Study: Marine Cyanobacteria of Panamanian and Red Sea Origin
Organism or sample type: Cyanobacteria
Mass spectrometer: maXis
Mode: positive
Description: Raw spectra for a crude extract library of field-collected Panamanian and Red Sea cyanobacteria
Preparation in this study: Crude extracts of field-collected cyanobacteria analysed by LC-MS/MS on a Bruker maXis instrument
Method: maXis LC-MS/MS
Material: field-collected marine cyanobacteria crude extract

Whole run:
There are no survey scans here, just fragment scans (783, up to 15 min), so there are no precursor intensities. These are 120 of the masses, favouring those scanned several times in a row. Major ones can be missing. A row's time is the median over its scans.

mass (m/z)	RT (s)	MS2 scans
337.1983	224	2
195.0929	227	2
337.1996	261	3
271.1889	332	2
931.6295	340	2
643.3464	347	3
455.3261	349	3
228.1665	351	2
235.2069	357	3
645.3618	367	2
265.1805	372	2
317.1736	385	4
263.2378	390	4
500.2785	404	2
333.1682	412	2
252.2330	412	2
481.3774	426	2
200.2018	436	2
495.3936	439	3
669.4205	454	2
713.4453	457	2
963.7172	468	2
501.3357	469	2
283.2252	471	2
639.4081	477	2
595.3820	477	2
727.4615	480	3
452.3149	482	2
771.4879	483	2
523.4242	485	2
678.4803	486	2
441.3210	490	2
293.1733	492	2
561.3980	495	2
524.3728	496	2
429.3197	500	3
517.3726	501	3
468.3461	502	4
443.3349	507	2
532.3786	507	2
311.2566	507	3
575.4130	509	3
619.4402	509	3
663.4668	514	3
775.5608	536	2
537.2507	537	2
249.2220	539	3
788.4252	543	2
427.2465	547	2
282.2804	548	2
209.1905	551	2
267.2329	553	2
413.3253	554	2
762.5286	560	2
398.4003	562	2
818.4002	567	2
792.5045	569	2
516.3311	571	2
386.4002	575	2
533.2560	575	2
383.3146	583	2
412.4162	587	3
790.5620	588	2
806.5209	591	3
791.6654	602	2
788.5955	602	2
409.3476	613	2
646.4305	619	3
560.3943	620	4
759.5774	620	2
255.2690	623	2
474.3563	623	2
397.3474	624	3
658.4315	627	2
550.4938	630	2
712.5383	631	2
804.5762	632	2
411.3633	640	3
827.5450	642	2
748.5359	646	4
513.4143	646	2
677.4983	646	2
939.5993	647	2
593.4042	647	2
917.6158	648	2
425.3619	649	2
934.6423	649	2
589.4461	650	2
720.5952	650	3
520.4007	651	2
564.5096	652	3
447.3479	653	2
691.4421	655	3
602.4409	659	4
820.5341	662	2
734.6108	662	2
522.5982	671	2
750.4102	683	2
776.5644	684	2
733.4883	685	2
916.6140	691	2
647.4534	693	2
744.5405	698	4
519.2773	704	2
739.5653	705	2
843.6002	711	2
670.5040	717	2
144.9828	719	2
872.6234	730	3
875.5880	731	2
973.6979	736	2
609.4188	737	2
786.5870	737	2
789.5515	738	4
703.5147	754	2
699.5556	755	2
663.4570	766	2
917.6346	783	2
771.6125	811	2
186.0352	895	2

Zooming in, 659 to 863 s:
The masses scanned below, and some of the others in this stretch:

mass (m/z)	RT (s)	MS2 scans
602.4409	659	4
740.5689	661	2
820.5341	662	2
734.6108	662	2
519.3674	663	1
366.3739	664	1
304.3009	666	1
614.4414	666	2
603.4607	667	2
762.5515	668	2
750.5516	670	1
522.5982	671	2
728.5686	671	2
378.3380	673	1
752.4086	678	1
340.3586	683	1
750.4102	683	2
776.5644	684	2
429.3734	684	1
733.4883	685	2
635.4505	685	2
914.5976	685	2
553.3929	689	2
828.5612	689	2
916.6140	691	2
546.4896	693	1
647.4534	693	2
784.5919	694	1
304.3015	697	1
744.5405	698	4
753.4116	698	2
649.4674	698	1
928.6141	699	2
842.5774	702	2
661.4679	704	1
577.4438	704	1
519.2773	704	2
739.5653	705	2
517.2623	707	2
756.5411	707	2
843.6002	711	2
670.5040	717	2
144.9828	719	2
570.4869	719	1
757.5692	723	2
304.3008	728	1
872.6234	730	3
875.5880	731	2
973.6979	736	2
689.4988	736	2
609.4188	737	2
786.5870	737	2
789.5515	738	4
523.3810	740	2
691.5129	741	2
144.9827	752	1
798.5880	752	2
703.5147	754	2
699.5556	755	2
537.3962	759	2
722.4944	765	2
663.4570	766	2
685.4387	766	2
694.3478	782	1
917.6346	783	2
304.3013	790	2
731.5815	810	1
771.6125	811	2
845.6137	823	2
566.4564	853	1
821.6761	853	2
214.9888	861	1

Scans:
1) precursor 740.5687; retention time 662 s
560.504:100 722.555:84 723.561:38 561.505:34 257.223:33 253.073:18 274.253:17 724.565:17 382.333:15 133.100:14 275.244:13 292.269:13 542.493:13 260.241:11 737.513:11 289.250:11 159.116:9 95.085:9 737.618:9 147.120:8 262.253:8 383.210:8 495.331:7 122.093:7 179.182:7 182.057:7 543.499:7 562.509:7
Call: Likely formula C42H77NO9 ([M+H]+, ion C42H78NO9+). Confidence 0.95. Class: Sphingolipids.
Assigned peaks:
  95.085: C7H11+
  133.100: C10H13+
  159.116: C12H15+
  262.253: C18H32N+
  274.253: C19H32N+
  289.250: C20H33O+
  382.333: C23H44NO3+
  495.331: C28H47O7+
  542.493: C36H64NO2+
  560.504: C36H66NO3+
  722.555: C42H76NO8+ (loss of H2O)

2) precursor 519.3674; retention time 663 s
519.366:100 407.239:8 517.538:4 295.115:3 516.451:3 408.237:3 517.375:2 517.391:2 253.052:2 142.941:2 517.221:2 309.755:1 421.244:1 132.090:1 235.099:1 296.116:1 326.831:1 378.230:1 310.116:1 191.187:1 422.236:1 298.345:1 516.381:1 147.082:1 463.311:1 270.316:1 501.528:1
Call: Tentative composition C29H52NaO6+. This ion alone may not settle the call.

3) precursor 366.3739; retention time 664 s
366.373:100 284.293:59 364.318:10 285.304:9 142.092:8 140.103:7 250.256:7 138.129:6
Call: Tentative composition C24H48NO+. Confidence 0.71.
Ranked candidates for C24H47NO [M+H]+:
  N-cyclohexyloctadecanamide, CCCCCCCCCCCCCCCCCC(=O)NC1CCCCC1 (20%)
  N-cyclohexyl-7-ethyl-2-pentylundecanamide, CCCCCC(CCCCC(CC)CCCC)C(=O)NC1CCCCC1 (3%)
  not listed (77%)
Assigned peaks:
  138.129: C9H16N+
  284.293: C18H38NO+ (loss of C6H10)
  366.373: C24H48NO+ precursor

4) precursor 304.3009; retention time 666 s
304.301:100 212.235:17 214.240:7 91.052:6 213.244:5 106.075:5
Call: Composition C21H38N+; not identified further. Confidence 1.00. Class: Benzene and substituted derivatives.
Assigned peaks:
  212.235: C14H30N+ (loss of C7H8)
  304.301: C21H38N+ precursor

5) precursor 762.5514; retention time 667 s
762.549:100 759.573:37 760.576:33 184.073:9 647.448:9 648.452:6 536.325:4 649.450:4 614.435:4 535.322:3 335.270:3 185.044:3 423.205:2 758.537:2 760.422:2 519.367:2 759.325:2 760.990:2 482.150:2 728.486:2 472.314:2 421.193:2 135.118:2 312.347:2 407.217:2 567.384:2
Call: Tentative composition C42H77NNaO9+.

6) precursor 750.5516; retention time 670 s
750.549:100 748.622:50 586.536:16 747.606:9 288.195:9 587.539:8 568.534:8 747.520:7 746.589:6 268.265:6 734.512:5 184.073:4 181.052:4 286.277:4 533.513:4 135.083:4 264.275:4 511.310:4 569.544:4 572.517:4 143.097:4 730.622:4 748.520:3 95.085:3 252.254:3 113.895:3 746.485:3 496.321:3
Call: Composition C41H77NNaO9+; not identified further. This ion alone may not settle the call.

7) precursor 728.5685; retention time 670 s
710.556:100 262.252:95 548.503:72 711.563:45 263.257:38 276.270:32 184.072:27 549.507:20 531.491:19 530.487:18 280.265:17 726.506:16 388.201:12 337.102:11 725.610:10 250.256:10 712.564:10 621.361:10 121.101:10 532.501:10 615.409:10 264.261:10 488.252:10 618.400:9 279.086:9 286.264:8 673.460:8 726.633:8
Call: Probably HexCer 35:2;O3, C41H77NO9, as [M+H]+. Confidence 0.79.
Assigned peaks:
  121.101: C9H13+
  262.252: C18H32N+
  276.270: C19H34N+
  279.086: C14H15O6+
  280.265: C18H34NO+
  388.201: C18H30NO8+
  531.491: C39H63+
  548.503: C35H66NO3+
  710.556: C41H76NO8+ (loss of H2O)

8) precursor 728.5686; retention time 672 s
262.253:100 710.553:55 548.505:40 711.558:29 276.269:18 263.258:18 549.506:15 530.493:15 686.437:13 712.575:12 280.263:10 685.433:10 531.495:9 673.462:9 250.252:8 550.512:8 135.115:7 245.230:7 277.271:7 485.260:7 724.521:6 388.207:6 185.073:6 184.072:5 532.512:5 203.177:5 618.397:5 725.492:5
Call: Likely formula C41H77NO9 ([M+H]+, ion C41H78NO9+). Confidence 0.94. Class: Sphingolipids.
Assigned peaks:
  135.115: C10H15+
  250.252: C17H32N+
  262.253: C18H32N+
  276.269: C19H34N+
  280.263: C18H34NO+
  530.493: C35H64NO2+
  532.512: C35H66NO2+
  548.505: C35H66NO3+
  710.553: C41H76NO8+ (loss of H2O)

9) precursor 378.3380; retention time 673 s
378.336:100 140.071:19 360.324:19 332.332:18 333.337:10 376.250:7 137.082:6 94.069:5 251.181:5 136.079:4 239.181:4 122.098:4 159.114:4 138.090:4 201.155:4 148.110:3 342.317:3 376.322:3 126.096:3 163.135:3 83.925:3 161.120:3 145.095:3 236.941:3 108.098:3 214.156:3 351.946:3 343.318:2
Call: Tentative composition C24H44NO2+. Confidence 0.67.
Assigned peaks:
  138.090: C8H12NO+
  140.071: C7H10NO2+
  332.332: C23H42N+ (loss of CH2O2)
  342.317: C24H40N+ (loss of 2 H2O)
  360.324: C24H42NO+ (loss of H2O)
  378.336: C24H44NO2+ precursor

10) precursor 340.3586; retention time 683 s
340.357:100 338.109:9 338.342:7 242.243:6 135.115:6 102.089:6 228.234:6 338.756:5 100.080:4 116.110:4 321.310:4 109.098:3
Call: Tentative composition C22H46NO+. This scan alone may not settle the call.

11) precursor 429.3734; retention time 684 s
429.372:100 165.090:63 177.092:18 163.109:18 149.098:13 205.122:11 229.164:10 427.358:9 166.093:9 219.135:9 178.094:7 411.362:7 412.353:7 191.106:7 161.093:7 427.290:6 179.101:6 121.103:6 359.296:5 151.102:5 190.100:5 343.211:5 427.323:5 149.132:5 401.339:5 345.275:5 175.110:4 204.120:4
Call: Composition C29H49O2+; not identified further. Confidence 0.97.
Assigned peaks:
  149.098: C10H13O+
  149.132: C11H17+
  165.090: C10H13O2+
  175.110: C12H15O+
  177.092: C11H13O2+
  191.106: C12H15O2+
  205.122: C13H17O2+
  345.275: C23H37O2+ (loss of C6H12)
  359.296: C24H39O2+ (loss of C5H10)
  401.339: C27H45O2+ (loss of C2H4)
  411.362: C29H47O+ (loss of H2O)
  429.372: C29H49O2+ precursor

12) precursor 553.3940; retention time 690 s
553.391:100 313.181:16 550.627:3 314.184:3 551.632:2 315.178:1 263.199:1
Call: Tentative composition C30H58NaO5S+. This scan alone may not settle the call. Confidence 0.67.
Ranked candidates for C30H58O5S [M+Na]+:
  Didodecyl 3,3'-sulphinylbispropionate, CCCCCCCCCCCCOC(=O)CC[S+]([O-])CCC(=O)OCCCCCCCCCCCC (24%)
  not listed (76%)

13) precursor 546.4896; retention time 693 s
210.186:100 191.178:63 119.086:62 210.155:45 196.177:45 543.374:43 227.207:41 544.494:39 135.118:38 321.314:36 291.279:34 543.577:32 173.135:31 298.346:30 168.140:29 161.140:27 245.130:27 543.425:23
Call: Tentative composition C35H64NO3+.

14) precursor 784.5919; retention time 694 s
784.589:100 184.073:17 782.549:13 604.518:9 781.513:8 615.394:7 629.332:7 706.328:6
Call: Tentative composition C44H83NO8P+.

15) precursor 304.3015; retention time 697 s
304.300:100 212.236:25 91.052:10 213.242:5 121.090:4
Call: Likely Benzododecinium, CCCCCCCCCCCC[N+](C)(C)Cc1ccccc1 or a close isomer (C21H38N, [M]+). Confidence 0.86. Class: Benzene and substituted derivatives.
Ranked candidates for C21H38N [M]+:
  Benzododecinium, CCCCCCCCCCCC[N+](C)(C)Cc1ccccc1 (47%)
  not listed (53%)
Assigned peaks:
  91.052: C7H7+
  212.236: C14H30N+ (loss of C7H8)
  304.300: C21H38N+ precursor

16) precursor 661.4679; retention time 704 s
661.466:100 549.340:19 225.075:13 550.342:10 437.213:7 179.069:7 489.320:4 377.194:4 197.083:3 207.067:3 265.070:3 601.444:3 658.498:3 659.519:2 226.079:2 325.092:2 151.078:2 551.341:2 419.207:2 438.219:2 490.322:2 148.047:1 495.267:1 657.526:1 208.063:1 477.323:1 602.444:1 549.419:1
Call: Tentative composition C37H66NaO8+. Confidence 0.57.
Assigned peaks:
  197.083: C10H13O4+
  207.067: C11H11O4+
  377.194: C19H30NaO6+
  419.207: C21H32NaO7+
  437.213: C21H34NaO8+
  489.320: C27H46NaO6+
  549.340: C29H50NaO8+
  601.444: C35H62NaO6+ (loss of C2H4O2)
  661.466: C37H66NaO8+ precursor

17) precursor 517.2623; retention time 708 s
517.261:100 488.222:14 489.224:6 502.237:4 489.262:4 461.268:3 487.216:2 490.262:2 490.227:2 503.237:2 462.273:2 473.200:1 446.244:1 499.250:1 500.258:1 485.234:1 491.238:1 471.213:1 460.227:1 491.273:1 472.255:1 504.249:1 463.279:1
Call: Tentative composition C33H33N4O2+. Confidence 0.69. Class: Tetrapyrroles and derivatives.
Assigned peaks:
  446.244: C32H32NO+ (loss of CHN3O)
  460.227: C32H30NO2+ (loss of CH3N3)
  461.268: C31H33N4+ (loss of C2O2)
  471.213: C31H27N4O+ (loss of C2H6O)
  473.200: C30H25N4O2+ (loss of C3H8)
  485.234: C32H29N4O+ (loss of CH4O)
  487.216: C31H27N4O2+ (loss of C2H6)
  489.262: C32H33N4O+ (loss of CO)
  499.250: C33H31N4O+ (loss of H2O)
  517.261: C33H33N4O2+ precursor

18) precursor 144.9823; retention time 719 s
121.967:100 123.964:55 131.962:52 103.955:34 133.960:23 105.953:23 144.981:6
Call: Reads as inorganic or metal-containing ion. Confidence 0.80.

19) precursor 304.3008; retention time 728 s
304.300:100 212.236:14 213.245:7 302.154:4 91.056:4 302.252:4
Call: Composition C21H38N+; not identified further. Confidence 1.00. Class: Benzene and substituted derivatives.
Assigned peaks:
  91.056: C7H7+
  212.236: C14H30N+ (loss of C7H8)
  304.300: C21H38N+ precursor

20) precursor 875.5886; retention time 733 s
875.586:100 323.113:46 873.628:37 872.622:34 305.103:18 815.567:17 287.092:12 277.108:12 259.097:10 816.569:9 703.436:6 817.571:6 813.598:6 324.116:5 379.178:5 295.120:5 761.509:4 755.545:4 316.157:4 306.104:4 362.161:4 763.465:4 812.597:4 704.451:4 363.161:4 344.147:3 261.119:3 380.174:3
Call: Tentative composition C48H84NaO12+. Confidence 0.57.
Assigned peaks:
  259.097: C15H15O4+
  277.108: C15H17O5+
  295.120: C15H19O6+
  379.178: C20H27O7+
  703.436: C38H64NaO10+
  761.509: C42H74NaO10+
  763.465: C40H68NaO12+
  817.571: C46H82NaO10+ (loss of C2H2O2)
  875.586: C48H84NaO12+ precursor

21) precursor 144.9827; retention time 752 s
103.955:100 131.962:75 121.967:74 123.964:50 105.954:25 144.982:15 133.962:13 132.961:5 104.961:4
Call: Reads as inorganic or metal-containing ion. Confidence 0.80.

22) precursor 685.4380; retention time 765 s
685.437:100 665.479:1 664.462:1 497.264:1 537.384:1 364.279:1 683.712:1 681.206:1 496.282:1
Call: Composition C42H63NaO4P+; not identified further. This ion alone may not settle the call.

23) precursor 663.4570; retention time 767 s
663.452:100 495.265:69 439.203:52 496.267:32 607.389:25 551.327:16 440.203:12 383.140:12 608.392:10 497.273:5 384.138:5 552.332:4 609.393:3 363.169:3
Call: Likely Tris(2,4-di-tert-butylphenyl)phosphate, CC(C)(C)c1ccc(OP(=O)(Oc2ccc(C(C)(C)C)cc2C(C)(C)C)Oc2ccc(C(C)(C)C)cc2C(C)(C)C)c(C(C)(C)C)c1 or a close isomer (C42H63O4P, [M+H]+). Confidence 0.75. Class: Organic phosphoric acids and derivatives.
Ranked candidates for C42H63O4P [M+H]+:
  Tris(2,4-di-tert-butylphenyl)phosphate, CC(C)(C)c1ccc(OP(=O)(Oc2ccc(C(C)(C)C)cc2C(C)(C)C)Oc2ccc(C(C)(C)C)cc2C(C)(C)C)c(C(C)(C)C)c1 (42%)
  not listed (58%)
Assigned peaks:
  363.169: C20H28O4P+
  383.140: C22H24O4P+
  439.203: C26H32O4P+
  495.265: C30H40O4P+
  551.327: C34H48O4P+
  607.389: C38H56O4P+ (loss of C4H8)
  663.452: C42H64O4P+ precursor

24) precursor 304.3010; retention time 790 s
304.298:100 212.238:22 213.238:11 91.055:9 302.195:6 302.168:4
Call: Composition C21H38N+; not identified further. Confidence 1.00. Class: Benzene and substituted derivatives.
Assigned peaks:
  91.055: C7H7+
  212.238: C14H30N+ (loss of C7H8)
  304.298: C21H38N+ precursor

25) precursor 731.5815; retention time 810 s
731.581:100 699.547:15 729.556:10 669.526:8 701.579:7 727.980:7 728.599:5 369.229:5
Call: Tentative composition C43H80NaO7+. This ion alone may not settle the call.

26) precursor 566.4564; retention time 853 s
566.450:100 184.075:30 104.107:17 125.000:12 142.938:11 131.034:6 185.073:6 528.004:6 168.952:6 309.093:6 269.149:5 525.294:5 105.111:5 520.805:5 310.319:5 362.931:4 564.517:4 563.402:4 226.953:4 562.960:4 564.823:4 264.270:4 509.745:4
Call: Tentative composition C30H65NO6P+.

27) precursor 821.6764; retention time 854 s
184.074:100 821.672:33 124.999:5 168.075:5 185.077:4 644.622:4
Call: Tentative composition C45H94N2O8P+. Confidence 0.62.

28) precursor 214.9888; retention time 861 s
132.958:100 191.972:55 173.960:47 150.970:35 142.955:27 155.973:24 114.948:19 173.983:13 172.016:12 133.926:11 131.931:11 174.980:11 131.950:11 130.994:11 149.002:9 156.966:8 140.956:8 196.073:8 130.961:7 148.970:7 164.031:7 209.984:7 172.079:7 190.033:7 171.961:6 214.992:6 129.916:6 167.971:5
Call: Reads as inorganic or metal-containing ion. Confidence 0.80.

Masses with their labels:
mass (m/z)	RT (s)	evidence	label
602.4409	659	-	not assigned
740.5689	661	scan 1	probably C42H77NO9 [M+H]+
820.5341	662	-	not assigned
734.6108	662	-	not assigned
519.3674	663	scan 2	tentatively C29H52NaO6+
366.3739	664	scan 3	tentatively C24H48NO+
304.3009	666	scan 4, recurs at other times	C21H38N+ (perhaps background, or a peak's tail)
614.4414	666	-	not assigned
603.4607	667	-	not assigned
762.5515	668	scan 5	tentatively C42H77NNaO9+
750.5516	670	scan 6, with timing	probably [M+Na]+ of the molecule that gives 728.5686 (likely HexCer 35:2;O3)
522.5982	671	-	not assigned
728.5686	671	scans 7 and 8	likely HexCer 35:2;O3, C41H77NO9 [M+H]+
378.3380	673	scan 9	tentatively C24H44NO2+
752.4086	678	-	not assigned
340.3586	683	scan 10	tentatively C22H46NO+
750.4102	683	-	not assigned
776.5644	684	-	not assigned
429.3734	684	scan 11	C29H49O2+
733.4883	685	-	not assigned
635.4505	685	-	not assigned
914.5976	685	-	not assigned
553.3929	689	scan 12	tentatively C30H58NaO5S+
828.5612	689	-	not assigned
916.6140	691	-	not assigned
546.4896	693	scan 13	tentatively C35H64NO3+
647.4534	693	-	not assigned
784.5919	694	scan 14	tentatively C44H83NO8P+
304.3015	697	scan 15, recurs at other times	likely Benzododecinium or an isomer, C21H38N [M]+, usually a lab contaminant (perhaps background, or a peak's tail)
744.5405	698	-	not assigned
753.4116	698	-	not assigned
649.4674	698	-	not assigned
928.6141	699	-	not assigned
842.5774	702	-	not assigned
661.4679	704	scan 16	tentatively C37H66NaO8+
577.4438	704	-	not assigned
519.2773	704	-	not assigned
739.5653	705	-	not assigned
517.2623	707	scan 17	tentatively C33H33N4O2+
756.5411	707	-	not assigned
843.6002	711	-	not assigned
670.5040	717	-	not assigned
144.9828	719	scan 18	probably an inorganic or metal-containing ion
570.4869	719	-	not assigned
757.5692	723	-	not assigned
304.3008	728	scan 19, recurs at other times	C21H38N+ (perhaps background, or a peak's tail)
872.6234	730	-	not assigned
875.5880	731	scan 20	tentatively C48H84NaO12+
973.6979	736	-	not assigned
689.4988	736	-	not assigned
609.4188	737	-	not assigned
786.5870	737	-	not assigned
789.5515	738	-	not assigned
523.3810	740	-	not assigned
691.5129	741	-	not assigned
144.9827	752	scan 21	probably an inorganic or metal-containing ion
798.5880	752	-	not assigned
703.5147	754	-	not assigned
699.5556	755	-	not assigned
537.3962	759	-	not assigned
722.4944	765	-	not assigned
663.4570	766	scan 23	likely Tris(2,4-di-tert-butylphenyl)phosphate or an isomer, C42H63O4P [M+H]+, usually a lab contaminant
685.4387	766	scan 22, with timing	probably [M+Na]+ of the molecule that gives 663.4570 (likely Tris(2,4-di-tert-butylphenyl)phosphate or an isomer), usually a lab contaminant
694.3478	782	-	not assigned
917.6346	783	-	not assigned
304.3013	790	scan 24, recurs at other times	C21H38N+ (perhaps background, or a peak's tail)
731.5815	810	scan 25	tentatively C43H80NaO7+
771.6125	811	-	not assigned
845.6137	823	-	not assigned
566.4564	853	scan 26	tentatively C30H65NO6P+
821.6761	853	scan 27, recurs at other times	tentatively C45H94N2O8P+ (perhaps background, or a peak's tail)
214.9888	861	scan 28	probably an inorganic or metal-containing ion

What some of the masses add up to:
- At 671 s, 2 masses probably come from one molecule, likely HexCer 35:2;O3 (C41H77NO9): 728.5686 [M+H]+ and 750.5516 [M+Na]+.
- At 766 s, 2 masses probably come from one molecule, likely Tris(2,4-di-tert-butylphenyl)phosphate or an isomer (C42H63O4P), usually a lab contaminant: 663.4570 [M+H]+ and 685.4387 [M+Na]+.